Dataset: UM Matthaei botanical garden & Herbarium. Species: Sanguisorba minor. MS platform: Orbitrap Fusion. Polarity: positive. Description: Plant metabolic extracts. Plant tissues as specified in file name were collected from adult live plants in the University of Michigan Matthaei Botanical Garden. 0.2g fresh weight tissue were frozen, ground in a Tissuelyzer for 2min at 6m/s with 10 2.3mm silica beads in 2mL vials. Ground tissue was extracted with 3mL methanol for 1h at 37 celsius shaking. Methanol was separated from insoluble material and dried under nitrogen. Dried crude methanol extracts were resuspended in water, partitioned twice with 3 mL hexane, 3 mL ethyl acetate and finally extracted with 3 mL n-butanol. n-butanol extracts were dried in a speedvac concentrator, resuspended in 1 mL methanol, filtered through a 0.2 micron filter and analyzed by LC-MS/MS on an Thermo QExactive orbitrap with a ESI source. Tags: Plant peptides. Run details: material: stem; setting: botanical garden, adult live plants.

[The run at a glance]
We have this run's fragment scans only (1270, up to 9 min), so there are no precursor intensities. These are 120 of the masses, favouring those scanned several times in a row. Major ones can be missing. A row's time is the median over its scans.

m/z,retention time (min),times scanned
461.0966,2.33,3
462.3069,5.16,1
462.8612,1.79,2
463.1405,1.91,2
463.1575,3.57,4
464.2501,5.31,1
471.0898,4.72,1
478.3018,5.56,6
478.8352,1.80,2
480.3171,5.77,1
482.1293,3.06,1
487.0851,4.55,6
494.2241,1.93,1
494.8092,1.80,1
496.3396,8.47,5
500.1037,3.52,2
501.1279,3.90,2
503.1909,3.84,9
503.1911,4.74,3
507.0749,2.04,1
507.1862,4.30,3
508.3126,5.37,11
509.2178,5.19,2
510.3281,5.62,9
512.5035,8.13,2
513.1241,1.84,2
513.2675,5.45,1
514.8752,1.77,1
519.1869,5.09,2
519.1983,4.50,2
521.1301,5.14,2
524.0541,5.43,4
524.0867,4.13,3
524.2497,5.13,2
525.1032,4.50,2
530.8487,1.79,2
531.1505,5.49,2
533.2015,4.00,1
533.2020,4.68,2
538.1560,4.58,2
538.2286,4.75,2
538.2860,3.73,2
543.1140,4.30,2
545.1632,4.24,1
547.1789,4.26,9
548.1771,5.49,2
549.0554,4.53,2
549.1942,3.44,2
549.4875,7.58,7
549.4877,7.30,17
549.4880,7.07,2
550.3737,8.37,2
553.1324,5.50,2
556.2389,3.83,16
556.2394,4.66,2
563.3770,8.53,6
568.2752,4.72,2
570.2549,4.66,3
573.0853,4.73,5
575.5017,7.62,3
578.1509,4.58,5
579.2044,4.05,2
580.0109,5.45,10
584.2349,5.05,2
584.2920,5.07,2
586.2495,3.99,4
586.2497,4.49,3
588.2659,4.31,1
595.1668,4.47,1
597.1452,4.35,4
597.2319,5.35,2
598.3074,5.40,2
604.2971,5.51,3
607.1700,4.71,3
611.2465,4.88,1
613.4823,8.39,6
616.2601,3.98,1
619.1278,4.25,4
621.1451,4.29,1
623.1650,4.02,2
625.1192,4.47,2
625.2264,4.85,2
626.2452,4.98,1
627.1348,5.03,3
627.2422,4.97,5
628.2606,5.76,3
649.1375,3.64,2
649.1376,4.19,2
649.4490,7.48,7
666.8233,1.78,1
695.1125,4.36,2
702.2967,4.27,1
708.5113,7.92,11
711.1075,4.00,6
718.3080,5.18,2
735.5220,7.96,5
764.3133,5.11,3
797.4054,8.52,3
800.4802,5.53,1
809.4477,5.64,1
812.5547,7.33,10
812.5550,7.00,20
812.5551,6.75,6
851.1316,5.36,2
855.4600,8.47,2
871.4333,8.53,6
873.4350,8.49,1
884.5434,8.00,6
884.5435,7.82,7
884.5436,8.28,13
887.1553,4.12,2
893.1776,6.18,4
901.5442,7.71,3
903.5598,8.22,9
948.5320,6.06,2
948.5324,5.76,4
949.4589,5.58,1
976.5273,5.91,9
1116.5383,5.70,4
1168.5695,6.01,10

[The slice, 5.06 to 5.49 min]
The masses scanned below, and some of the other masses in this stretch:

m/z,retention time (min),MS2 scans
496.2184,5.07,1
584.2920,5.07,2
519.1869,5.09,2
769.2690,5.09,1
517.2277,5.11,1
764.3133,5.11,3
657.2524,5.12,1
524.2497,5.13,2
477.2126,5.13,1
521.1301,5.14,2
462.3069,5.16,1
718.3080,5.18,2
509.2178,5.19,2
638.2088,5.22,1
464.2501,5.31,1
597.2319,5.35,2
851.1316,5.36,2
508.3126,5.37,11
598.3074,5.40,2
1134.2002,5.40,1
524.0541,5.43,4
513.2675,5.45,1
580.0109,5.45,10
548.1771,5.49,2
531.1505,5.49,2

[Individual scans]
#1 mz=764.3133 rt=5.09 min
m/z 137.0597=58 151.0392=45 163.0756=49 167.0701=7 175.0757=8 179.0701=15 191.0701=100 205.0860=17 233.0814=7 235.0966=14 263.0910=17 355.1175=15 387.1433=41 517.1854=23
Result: C37H50NO16+; most likely C37H46O16 as [M+NH4]+. No structure assigned.
Fragment ions:
  387.1433: C21H23O7+
  355.1175: C20H19O6+
  263.0910: C14H15O5+
  235.0966: C13H15O4+
  233.0814: C13H13O4+
  205.0860: C12H13O3+
  191.0701: C11H11O3+
  179.0701: C10H11O3+
  175.0757: C11H11O2+
  167.0701: C9H11O3+
  163.0756: C10H11O2+
  151.0392: C8H7O3+
  137.0597: C8H9O2+

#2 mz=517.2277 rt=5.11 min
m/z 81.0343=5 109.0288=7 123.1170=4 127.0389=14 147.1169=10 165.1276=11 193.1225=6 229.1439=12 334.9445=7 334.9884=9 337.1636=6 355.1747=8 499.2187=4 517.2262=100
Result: Tentative composition C24H37O12+.
Structure candidates for C24H36O12 [M+H]+, most likely first:
  CC(=O)OCC1OC(OCC=C(C)C2OCC(C)(C)CO2)C(OC(C)=O)C(OC(C)=O)C1OC(C)=O 0.11
  C=C(C(=O)CC)C(OC1OC(COC(C)=O)C(OC(C)=O)C(OC(C)=O)C1OC(C)=O)OC(C)(C)C 0.04
  CC(=O)OCC1OC(OC2C=C(C)C(O)C(O)C2C(C)C)C(OC(C)=O)C(OC(C)=O)C1OC(C)=O 0.04
  not listed 0.81
Fragment ions:
  517.2262: precursor
  499.2187: C24H35O11+ (H2O lost)
  355.1747: C18H27O7+ (C6H10O5 lost)
  337.1636: C18H25O6+ (C6H12O6 lost)
  229.1439: C12H21O4+
  193.1225: C12H17O2+
  165.1276: C11H17O+
  147.1169: C11H15+
  127.0389: C6H7O3+
  123.1170: C9H15+
  109.0288: C6H5O2+
  81.0343: C5H5O+

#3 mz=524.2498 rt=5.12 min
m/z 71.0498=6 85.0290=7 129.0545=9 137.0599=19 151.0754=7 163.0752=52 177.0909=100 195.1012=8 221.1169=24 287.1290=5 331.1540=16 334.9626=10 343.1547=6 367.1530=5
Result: Likely Icariside E4, COc1cc(C2Oc3c(OC)cc(CCCO)cc3C2CO)ccc1OC1OC(C)C(O)C(O)C1O or a close isomer (C26H34O10, [M+NH4]+).
Structure candidates for C26H34O10 [M+NH4]+, most likely first:
  Icariside E4, COc1cc(C2Oc3c(OC)cc(CCCO)cc3C2CO)ccc1OC1OC(C)C(O)C(O)C1O 0.24
  Dihydrodehydrodiconiferyl alcohol 9-O-, COc1cc(C2Oc3c(OC)cc(CCCO)cc3C2COC2OC(C)C(O)C(O)C2O)ccc1O 0.10
  COc1ccc(C2Oc3c(OC)cc(CCCO)cc3C2COC2OC(C)C(O)C(O)C2O)cc1O 0.07
  not listed 0.59
Fragment ions:
  343.1547: C20H23O5+ (C6H15NO5 lost)
  331.1540: C19H23O5+ (C7H15NO5 lost)
  287.1290: C17H19O4+
  221.1169: C13H17O3+
  195.1012: C11H15O3+
  177.0909: C11H13O2+
  163.0752: C10H11O2+
  151.0754: C9H11O2+
  137.0599: C8H9O2+
  129.0545: C6H9O3+
  85.0290: C4H5O2+
  71.0498: C4H7O+

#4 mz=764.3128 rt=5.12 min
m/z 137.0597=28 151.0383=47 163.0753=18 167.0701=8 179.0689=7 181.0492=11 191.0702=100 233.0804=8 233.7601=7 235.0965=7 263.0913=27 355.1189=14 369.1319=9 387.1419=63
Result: Tentatively COc1cc(C2OC(c3cc(OC)c(OC(CO)C(O)c4ccc(OC5OC(CO)C(O)C(O)C5O)c(OC)c4)c(OC)c3)C3COCC23)ccc1O or a related isomer (C37H46O16, [M+NH4]+).
Fragment ions:
  369.1319: C21H21O6+
  355.1189: C20H19O6+
  263.0913: C14H15O5+
  235.0965: C13H15O4+
  233.0804: C13H13O4+
  191.0702: C11H11O3+
  181.0492: C9H9O4+
  167.0701: C9H11O3+
  163.0753: C10H11O2+
  151.0383: C8H7O3+
  137.0597: C8H9O2+

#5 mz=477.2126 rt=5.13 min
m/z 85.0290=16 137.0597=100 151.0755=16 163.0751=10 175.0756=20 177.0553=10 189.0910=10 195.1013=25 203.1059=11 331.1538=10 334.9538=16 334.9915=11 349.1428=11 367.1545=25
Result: C25H33O9+; most likely C25H32O9 as [M+H]+. No structure assigned.
Fragment ions:
  367.1545: C22H23O5+
  349.1428: C22H21O4+
  331.1538: C19H23O5+ (C6H10O4 lost)
  203.1059: C13H15O2+
  195.1013: C11H15O3+
  189.0910: C12H13O2+
  177.0553: C10H9O3+
  175.0756: C11H11O2+
  163.0751: C10H11O2+
  151.0755: C9H11O2+
  137.0597: C8H9O2+
  85.0290: C4H5O2+

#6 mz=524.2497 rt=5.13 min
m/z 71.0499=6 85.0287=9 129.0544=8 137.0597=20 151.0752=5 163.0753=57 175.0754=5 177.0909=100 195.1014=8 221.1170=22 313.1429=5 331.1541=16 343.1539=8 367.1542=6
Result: Likely Icariside E4, COc1cc(C2Oc3c(OC)cc(CCCO)cc3C2CO)ccc1OC1OC(C)C(O)C(O)C1O or a close isomer (C26H34O10, [M+NH4]+).
Structure candidates for C26H34O10 [M+NH4]+, most likely first:
  Icariside E4, COc1cc(C2Oc3c(OC)cc(CCCO)cc3C2CO)ccc1OC1OC(C)C(O)C(O)C1O 0.24
  Dihydrodehydrodiconiferyl alcohol 9-O-, COc1cc(C2Oc3c(OC)cc(CCCO)cc3C2COC2OC(C)C(O)C(O)C2O)ccc1O 0.10
  COc1ccc(C2Oc3c(OC)cc(CCCO)cc3C2COC2OC(C)C(O)C(O)C2O)cc1O 0.07
  not listed 0.59
Fragment ions:
  343.1539: C20H23O5+ (C6H15NO5 lost)
  331.1541: C19H23O5+ (C7H15NO5 lost)
  313.1429: C19H21O4+
  221.1170: C13H17O3+
  195.1014: C11H15O3+
  177.0909: C11H13O2+
  175.0754: C11H11O2+
  163.0753: C10H11O2+
  151.0752: C9H11O2+
  137.0597: C8H9O2+
  129.0544: C6H9O3+
  85.0287: C4H5O2+
  71.0499: C4H7O+

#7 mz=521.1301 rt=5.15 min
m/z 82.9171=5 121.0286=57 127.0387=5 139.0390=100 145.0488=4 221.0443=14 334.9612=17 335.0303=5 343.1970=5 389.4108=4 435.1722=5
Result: Tentatively O=C(O)CC(=O)OCC1OC(Oc2cc(O)c3c(c2)OC(c2ccc(O)cc2)CC3=O)C(O)C(O)C1O or a related isomer (C24H24O13, [M+H]+). A better scan would help confirm this.
Structure candidates for C24H24O13 [M+H]+, most likely first:
  O=C(O)CC(=O)OCC1OC(Oc2cc(O)c3c(c2)OC(c2ccc(O)cc2)CC3=O)C(O)C(O)C1O 0.34
  O=C(O)CC(=O)OCC1OC(Oc2ccc(C3CC(=O)c4c(O)cc(O)cc4O3)cc2)C(O)C(O)C1O (in silico) 0.03
  not listed 0.63
Fragment ions:
  221.0443: C11H9O5+
  139.0390: C7H7O3+
  127.0387: C6H7O3+
  121.0286: C7H5O2+

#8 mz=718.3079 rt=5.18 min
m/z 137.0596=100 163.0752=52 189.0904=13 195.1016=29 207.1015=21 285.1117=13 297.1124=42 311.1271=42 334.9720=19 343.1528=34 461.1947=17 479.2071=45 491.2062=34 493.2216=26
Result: C36H48NO14+; most likely C36H44O14 as [M+NH4]+. No structure assigned.
Fragment ions:
  493.2216: C29H33O7+
  491.2062: C29H31O7+
  479.2071: C28H31O7+
  461.1947: C28H29O6+
  343.1528: C20H23O5+
  311.1271: C19H19O4+
  297.1124: C18H17O4+
  285.1117: C17H17O4+
  207.1015: C12H15O3+
  195.1016: C11H15O3+
  189.0904: C12H13O2+
  163.0752: C10H11O2+
  137.0596: C8H9O2+

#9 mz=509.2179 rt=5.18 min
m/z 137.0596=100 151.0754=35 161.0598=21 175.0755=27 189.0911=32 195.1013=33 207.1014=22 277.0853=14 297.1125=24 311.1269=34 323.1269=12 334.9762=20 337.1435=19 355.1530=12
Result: C29H33O8+; most likely C29H32O8 as [M+H]+. No structure assigned.
Fragment ions:
  355.1530: C21H23O5+ (C8H10O3 lost)
  337.1435: C21H21O4+ (C8H12O4 lost)
  323.1269: C20H19O4+ (C9H14O4 lost)
  311.1269: C19H19O4+ (C10H14O4 lost)
  297.1125: C18H17O4+
  277.0853: C18H13O3+
  207.1014: C12H15O3+
  195.1013: C11H15O3+
  189.0911: C12H13O2+
  175.0755: C11H11O2+
  161.0598: C10H9O2+
  151.0754: C9H11O2+
  137.0596: C8H9O2+

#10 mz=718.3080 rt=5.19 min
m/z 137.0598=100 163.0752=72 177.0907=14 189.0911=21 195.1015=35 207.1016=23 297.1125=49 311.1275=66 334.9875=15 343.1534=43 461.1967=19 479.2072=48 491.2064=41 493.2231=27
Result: C36H48NO14+; most likely C36H44O14 as [M+NH4]+. No structure assigned.
Fragment ions:
  493.2231: C29H33O7+
  491.2064: C29H31O7+
  479.2072: C28H31O7+
  461.1967: C28H29O6+
  343.1534: C20H23O5+
  334.9875: C10H7O13+
  311.1275: C19H19O4+
  297.1125: C18H17O4+
  207.1016: C12H15O3+
  195.1015: C11H15O3+
  189.0911: C12H13O2+
  177.0907: C11H13O2+
  163.0752: C10H11O2+
  137.0598: C8H9O2+

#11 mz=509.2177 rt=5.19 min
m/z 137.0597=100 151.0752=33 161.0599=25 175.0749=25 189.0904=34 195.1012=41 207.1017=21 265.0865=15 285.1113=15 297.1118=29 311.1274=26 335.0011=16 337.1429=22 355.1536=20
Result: C29H33O8+; most likely C29H32O8 as [M+H]+. No structure assigned.
Fragment ions:
  355.1536: C21H23O5+ (C8H10O3 lost)
  337.1429: C21H21O4+ (C8H12O4 lost)
  311.1274: C19H19O4+ (C10H14O4 lost)
  297.1118: C18H17O4+
  285.1113: C17H17O4+
  265.0865: C17H13O3+
  207.1017: C12H15O3+
  195.1012: C11H15O3+
  189.0904: C12H13O2+
  175.0749: C11H11O2+
  161.0599: C10H9O2+
  151.0752: C9H11O2+
  137.0597: C8H9O2+

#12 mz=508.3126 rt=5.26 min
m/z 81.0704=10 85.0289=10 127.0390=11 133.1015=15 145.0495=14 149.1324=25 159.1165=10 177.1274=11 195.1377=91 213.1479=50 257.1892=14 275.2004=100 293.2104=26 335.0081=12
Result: C24H46NO10+; most likely C24H42O10 as [M+NH4]+. No structure assigned.
Fragment ions:
  275.2004: C18H27O2+
  257.1892: C18H25O+
  213.1479: C12H21O3+
  195.1377: C12H19O2+
  177.1274: C12H17O+
  159.1165: C12H15+
  149.1324: C11H17+
  145.0495: C6H9O4+
  133.1015: C10H13+
  127.0390: C6H7O3+
  85.0289: C4H5O2+
  81.0704: C6H9+

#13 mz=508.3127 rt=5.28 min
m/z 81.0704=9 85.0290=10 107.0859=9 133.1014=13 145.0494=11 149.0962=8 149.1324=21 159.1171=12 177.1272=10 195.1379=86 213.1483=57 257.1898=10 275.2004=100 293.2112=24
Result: C24H46NO10+; most likely C24H42O10 as [M+NH4]+. No structure assigned. Class: Fatty Acyls.
Fragment ions:
  275.2004: C18H27O2+
  257.1898: C18H25O+
  213.1483: C12H21O3+
  195.1379: C12H19O2+
  177.1272: C12H17O+
  159.1171: C12H15+
  149.1324: C11H17+
  149.0962: C10H13O+
  145.0494: C6H9O4+
  133.1014: C10H13+
  107.0859: C8H11+
  85.0290: C4H5O2+
  81.0704: C6H9+

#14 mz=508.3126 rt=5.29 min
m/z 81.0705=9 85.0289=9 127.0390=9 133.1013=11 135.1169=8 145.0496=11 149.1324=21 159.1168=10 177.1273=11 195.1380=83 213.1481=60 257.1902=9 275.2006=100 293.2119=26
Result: C24H46NO10+; most likely C24H42O10 as [M+NH4]+. No structure assigned.
Fragment ions:
  275.2006: C18H27O2+
  257.1902: C18H25O+
  213.1481: C12H21O3+
  195.1380: C12H19O2+
  177.1273: C12H17O+
  159.1168: C12H15+
  149.1324: C11H17+
  145.0496: C6H9O4+
  135.1169: C10H15+
  133.1013: C10H13+
  127.0390: C6H7O3+
  85.0289: C4H5O2+
  81.0705: C6H9+

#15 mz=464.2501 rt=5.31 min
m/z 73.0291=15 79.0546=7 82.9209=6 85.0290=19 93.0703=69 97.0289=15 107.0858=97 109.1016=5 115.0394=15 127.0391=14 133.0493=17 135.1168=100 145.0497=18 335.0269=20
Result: Level 3: C21H34O10 | [M+NH4]+ | CC1(C)C2CC=C(COC3OC(COC4OCC(O)(CO)C4O)C(O)C(O)C3O)C1C2 or isomer Could also be [(1S,5R)-6,6-Dimethylbicyclo[3.1.1]hept-2-en-2-yl]methyl 6-O-alpha-L-arabinopyranosyl-beta-D-glucopyranoside (CC1(C)C2CC=C(COC3OC(COC4OCC(O)C(O)C4O)C(O)C(O)C3O)C1C2).
Fragment ions:
  145.0497: C6H9O4+
  135.1168: C10H15+
  133.0493: C5H9O4+
  127.0391: C6H7O3+
  115.0394: C5H7O3+
  107.0858: C8H11+
  97.0289: C5H5O2+
  93.0703: C7H9+
  85.0290: C4H5O2+
  79.0546: C6H7+
  73.0291: C3H5O2+

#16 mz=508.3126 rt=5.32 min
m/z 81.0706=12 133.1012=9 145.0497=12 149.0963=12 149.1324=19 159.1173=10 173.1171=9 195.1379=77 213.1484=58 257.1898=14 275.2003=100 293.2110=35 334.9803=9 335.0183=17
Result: C24H46NO10+; most likely C24H42O10 as [M+NH4]+. No structure assigned.
Fragment ions:
  275.2003: C18H27O2+
  257.1898: C18H25O+
  213.1484: C12H21O3+
  195.1379: C12H19O2+
  173.1171: C9H17O3+
  159.1173: C12H15+
  149.1324: C11H17+
  149.0963: C10H13O+
  145.0497: C6H9O4+
  133.1012: C10H13+
  81.0706: C6H9+

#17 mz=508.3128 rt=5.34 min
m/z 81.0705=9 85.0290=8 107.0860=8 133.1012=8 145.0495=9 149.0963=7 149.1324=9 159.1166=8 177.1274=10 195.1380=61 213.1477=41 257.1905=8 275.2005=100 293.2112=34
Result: C24H46NO10+; most likely C24H42O10 as [M+NH4]+. No structure assigned.
Fragment ions:
  275.2005: C18H27O2+
  257.1905: C18H25O+
  213.1477: C12H21O3+
  195.1380: C12H19O2+
  177.1274: C12H17O+
  159.1166: C12H15+
  149.1324: C11H17+
  149.0963: C10H13O+
  145.0495: C6H9O4+
  133.1012: C10H13+
  107.0860: C8H11+
  85.0290: C4H5O2+
  81.0705: C6H9+

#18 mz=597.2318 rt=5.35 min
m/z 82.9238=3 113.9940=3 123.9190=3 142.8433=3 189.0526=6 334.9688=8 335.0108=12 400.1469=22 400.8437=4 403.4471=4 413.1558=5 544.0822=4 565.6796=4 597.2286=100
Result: Tentative composition C29H39O13+. The selected precursor is its M+2 isotope peak.

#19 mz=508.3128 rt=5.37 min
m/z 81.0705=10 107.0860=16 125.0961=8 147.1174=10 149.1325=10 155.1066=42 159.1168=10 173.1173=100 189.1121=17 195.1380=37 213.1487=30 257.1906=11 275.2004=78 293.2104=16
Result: C24H46NO10+; most likely C24H42O10 as [M+NH4]+. No structure assigned.
Fragment ions:
  275.2004: C18H27O2+
  257.1906: C18H25O+
  213.1487: C12H21O3+
  195.1380: C12H19O2+
  189.1121: C9H17O4+
  173.1173: C9H17O3+
  159.1168: C12H15+
  155.1066: C9H15O2+
  149.1325: C11H17+
  147.1174: C11H15+
  125.0961: C8H13O+
  107.0860: C8H11+
  81.0705: C6H9+

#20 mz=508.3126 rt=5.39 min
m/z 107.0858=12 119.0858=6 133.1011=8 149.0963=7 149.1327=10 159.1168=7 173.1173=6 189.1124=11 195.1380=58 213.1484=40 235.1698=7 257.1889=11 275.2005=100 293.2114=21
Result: C24H46NO10+; most likely C24H42O10 as [M+NH4]+. No structure assigned.
Fragment ions:
  275.2005: C18H27O2+
  257.1889: C18H25O+
  235.1698: C15H23O2+
  213.1484: C12H21O3+
  195.1380: C12H19O2+
  189.1124: C9H17O4+
  173.1173: C9H17O3+
  159.1168: C12H15+
  149.1327: C11H17+
  149.0963: C10H13O+
  133.1011: C10H13+
  119.0858: C9H11+
  107.0858: C8H11+

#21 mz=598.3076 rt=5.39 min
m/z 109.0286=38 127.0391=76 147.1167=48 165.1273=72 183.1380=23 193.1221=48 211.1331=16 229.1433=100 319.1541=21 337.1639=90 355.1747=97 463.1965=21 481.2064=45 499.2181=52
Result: C26H48NO14+; most likely C26H44O14 as [M+NH4]+. No structure assigned.
Fragment ions:
  499.2181: C24H35O11+
  481.2064: C24H33O10+
  319.1541: C18H23O5+
  229.1433: C12H21O4+
  211.1331: C12H19O3+
  193.1221: C12H17O2+
  183.1380: C11H19O2+
  165.1273: C11H17O+
  147.1167: C11H15+
  127.0391: C6H7O3+
  109.0286: C6H5O2+

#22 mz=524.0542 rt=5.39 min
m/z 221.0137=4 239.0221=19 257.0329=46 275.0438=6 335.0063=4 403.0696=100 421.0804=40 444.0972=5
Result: Not annotated.

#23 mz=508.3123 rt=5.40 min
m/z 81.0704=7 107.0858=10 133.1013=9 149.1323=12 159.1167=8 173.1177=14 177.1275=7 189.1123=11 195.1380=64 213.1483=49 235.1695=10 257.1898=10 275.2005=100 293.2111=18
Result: C24H46NO10+; most likely C24H42O10 as [M+NH4]+. No structure assigned.
Fragment ions:
  275.2005: C18H27O2+
  257.1898: C18H25O+
  235.1695: C15H23O2+
  213.1483: C12H21O3+
  195.1380: C12H19O2+
  189.1123: C9H17O4+
  177.1275: C12H17O+
  173.1177: C9H17O3+
  159.1167: C12H15+
  149.1323: C11H17+
  133.1013: C10H13+
  107.0858: C8H11+
  81.0704: C6H9+

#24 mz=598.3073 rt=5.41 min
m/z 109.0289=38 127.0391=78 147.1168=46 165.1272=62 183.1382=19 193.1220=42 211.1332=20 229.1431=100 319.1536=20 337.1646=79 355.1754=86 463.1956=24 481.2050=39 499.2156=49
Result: C26H48NO14+; most likely C26H44O14 as [M+NH4]+. No structure assigned.
Fragment ions:
  499.2156: C24H35O11+
  481.2050: C24H33O10+
  319.1536: C18H23O5+
  229.1431: C12H21O4+
  211.1332: C12H19O3+
  193.1220: C12H17O2+
  183.1382: C11H19O2+
  165.1272: C11H17O+
  147.1168: C11H15+
  127.0391: C6H7O3+
  109.0289: C6H5O2+

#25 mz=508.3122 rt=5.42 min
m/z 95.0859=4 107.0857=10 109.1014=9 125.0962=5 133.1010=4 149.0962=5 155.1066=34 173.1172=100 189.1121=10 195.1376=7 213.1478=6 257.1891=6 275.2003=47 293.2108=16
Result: Tentative composition C24H46NO10+.
Fragment ions:
  275.2003: C18H27O2+
  257.1891: C18H25O+
  213.1478: C12H21O3+
  195.1376: C12H19O2+
  189.1121: C9H17O4+
  173.1172: C9H17O3+
  155.1066: C9H15O2+
  149.0962: C10H13O+
  125.0962: C8H13O+
  109.1014: C8H13+
  107.0857: C8H11+
  95.0859: C7H11+

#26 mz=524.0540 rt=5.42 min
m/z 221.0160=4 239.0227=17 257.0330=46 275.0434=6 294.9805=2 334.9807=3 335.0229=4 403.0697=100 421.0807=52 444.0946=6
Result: Candidate ion formulas, none certain: C18H24NO11P2S+, score 0.86.

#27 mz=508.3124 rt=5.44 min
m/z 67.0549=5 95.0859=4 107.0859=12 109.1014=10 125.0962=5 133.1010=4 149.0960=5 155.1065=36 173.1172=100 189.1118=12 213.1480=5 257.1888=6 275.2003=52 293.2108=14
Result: Tentative composition C24H46NO10+.
Fragment ions:
  275.2003: C18H27O2+
  213.1480: C12H21O3+
  189.1118: C9H17O4+
  173.1172: C9H17O3+
  155.1065: C9H15O2+
  149.0960: C10H13O+
  133.1010: C10H13+
  125.0962: C8H13O+
  109.1014: C8H13+
  107.0859: C8H11+
  95.0859: C7H11+
  67.0549: C5H7+

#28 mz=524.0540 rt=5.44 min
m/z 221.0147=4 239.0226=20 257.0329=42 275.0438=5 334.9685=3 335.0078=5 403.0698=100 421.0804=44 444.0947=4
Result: Candidate ion formulas, none certain: C12H25NNaO16P2+, score 0.29.

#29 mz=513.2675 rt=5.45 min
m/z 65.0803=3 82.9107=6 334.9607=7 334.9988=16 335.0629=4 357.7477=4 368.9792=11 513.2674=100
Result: Elutes with scan 12, and the two masses fit one molecule, C24H42O10, as [M+NH4]+ there and [M+Na]+ here. That would make the ion C24H42NaO10+.

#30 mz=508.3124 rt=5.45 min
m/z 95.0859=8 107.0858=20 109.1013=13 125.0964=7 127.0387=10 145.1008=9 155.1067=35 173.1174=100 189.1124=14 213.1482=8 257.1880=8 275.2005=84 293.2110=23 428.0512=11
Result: Tentative composition C24H46NO10+.
Fragment ions:
  275.2005: C18H27O2+
  213.1482: C12H21O3+
  189.1124: C9H17O4+
  173.1174: C9H17O3+
  155.1067: C9H15O2+
  145.1008: C11H13+
  127.0387: C6H7O3+
  125.0964: C8H13O+
  109.1013: C8H13+
  107.0858: C8H11+
  95.0859: C7H11+

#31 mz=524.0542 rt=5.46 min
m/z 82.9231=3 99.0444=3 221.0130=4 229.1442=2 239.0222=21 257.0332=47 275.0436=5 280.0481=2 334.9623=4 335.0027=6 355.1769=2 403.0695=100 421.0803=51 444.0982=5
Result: Candidate ion formulas, none certain: C12H25NNaO16P2+, score 0.31.

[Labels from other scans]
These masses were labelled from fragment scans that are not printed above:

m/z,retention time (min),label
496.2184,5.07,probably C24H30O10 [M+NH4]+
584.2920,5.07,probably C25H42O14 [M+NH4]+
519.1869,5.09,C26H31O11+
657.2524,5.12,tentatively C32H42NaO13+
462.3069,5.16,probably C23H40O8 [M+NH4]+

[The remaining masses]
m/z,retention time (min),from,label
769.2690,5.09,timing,probably [M+Na]+ of the molecule that gives 764.3133 (C37H46O16)
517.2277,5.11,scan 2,tentatively C24H37O12+
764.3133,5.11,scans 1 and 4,"tentatively COc1cc(C2OC(c3cc(OC)c(OC(CO)C(O)c4ccc(OC5OC(CO)C(O)C(O)C5O)c(OC)c4)c(OC)c3)C3COCC23)ccc1O or an isomer, C37H46O16 [M+NH4]+"
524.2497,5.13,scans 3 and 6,"likely Icariside E4 or an isomer, C26H34O10 [M+NH4]+"
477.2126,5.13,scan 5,probably C25H32O9 [M+H]+
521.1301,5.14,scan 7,"tentatively O=C(O)CC(=O)OCC1OC(Oc2cc(O)c3c(c2)OC(c2ccc(O)cc2)CC3=O)C(O)C(O)C1O or an isomer, C24H24O13 [M+H]+"
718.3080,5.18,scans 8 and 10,probably C36H44O14 [M+NH4]+
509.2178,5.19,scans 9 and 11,probably C29H32O8 [M+H]+
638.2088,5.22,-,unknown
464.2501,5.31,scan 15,"tentatively CC1(C)C2CC=C(COC3OC(COC4OCC(O)(CO)C4O)C(O)C(O)C3O)C1C2 or an isomer, C21H34O10 [M+NH4]+"
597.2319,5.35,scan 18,perhaps an isotope peak of C29H39O13+
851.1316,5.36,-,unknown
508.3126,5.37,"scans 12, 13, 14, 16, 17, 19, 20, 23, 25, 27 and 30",probably C24H42O10 [M+NH4]+
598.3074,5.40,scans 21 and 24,probably C26H44O14 [M+NH4]+
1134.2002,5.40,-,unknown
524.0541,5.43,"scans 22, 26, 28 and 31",unknown
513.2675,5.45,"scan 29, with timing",probably [M+Na]+ of the molecule that gives 508.3126 (C24H42O10)
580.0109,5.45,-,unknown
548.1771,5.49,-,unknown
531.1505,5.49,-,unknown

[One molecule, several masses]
- At 5.11 min, 2 masses probably come from one molecule, tentatively COc1cc(C2OC(c3cc(OC)c(OC(CO)C(O)c4ccc(OC5OC(CO)C(O)C(O)C5O)c(OC)c4)c(OC)c3)C3COCC23)ccc1O or an isomer (C37H46O16): 764.3133 [M+NH4]+ and 769.2690 [M+Na]+.
- At 5.37 min, 2 masses probably come from one molecule, C24H42O10: 508.3126 [M+NH4]+ and 513.2675 [M+Na]+.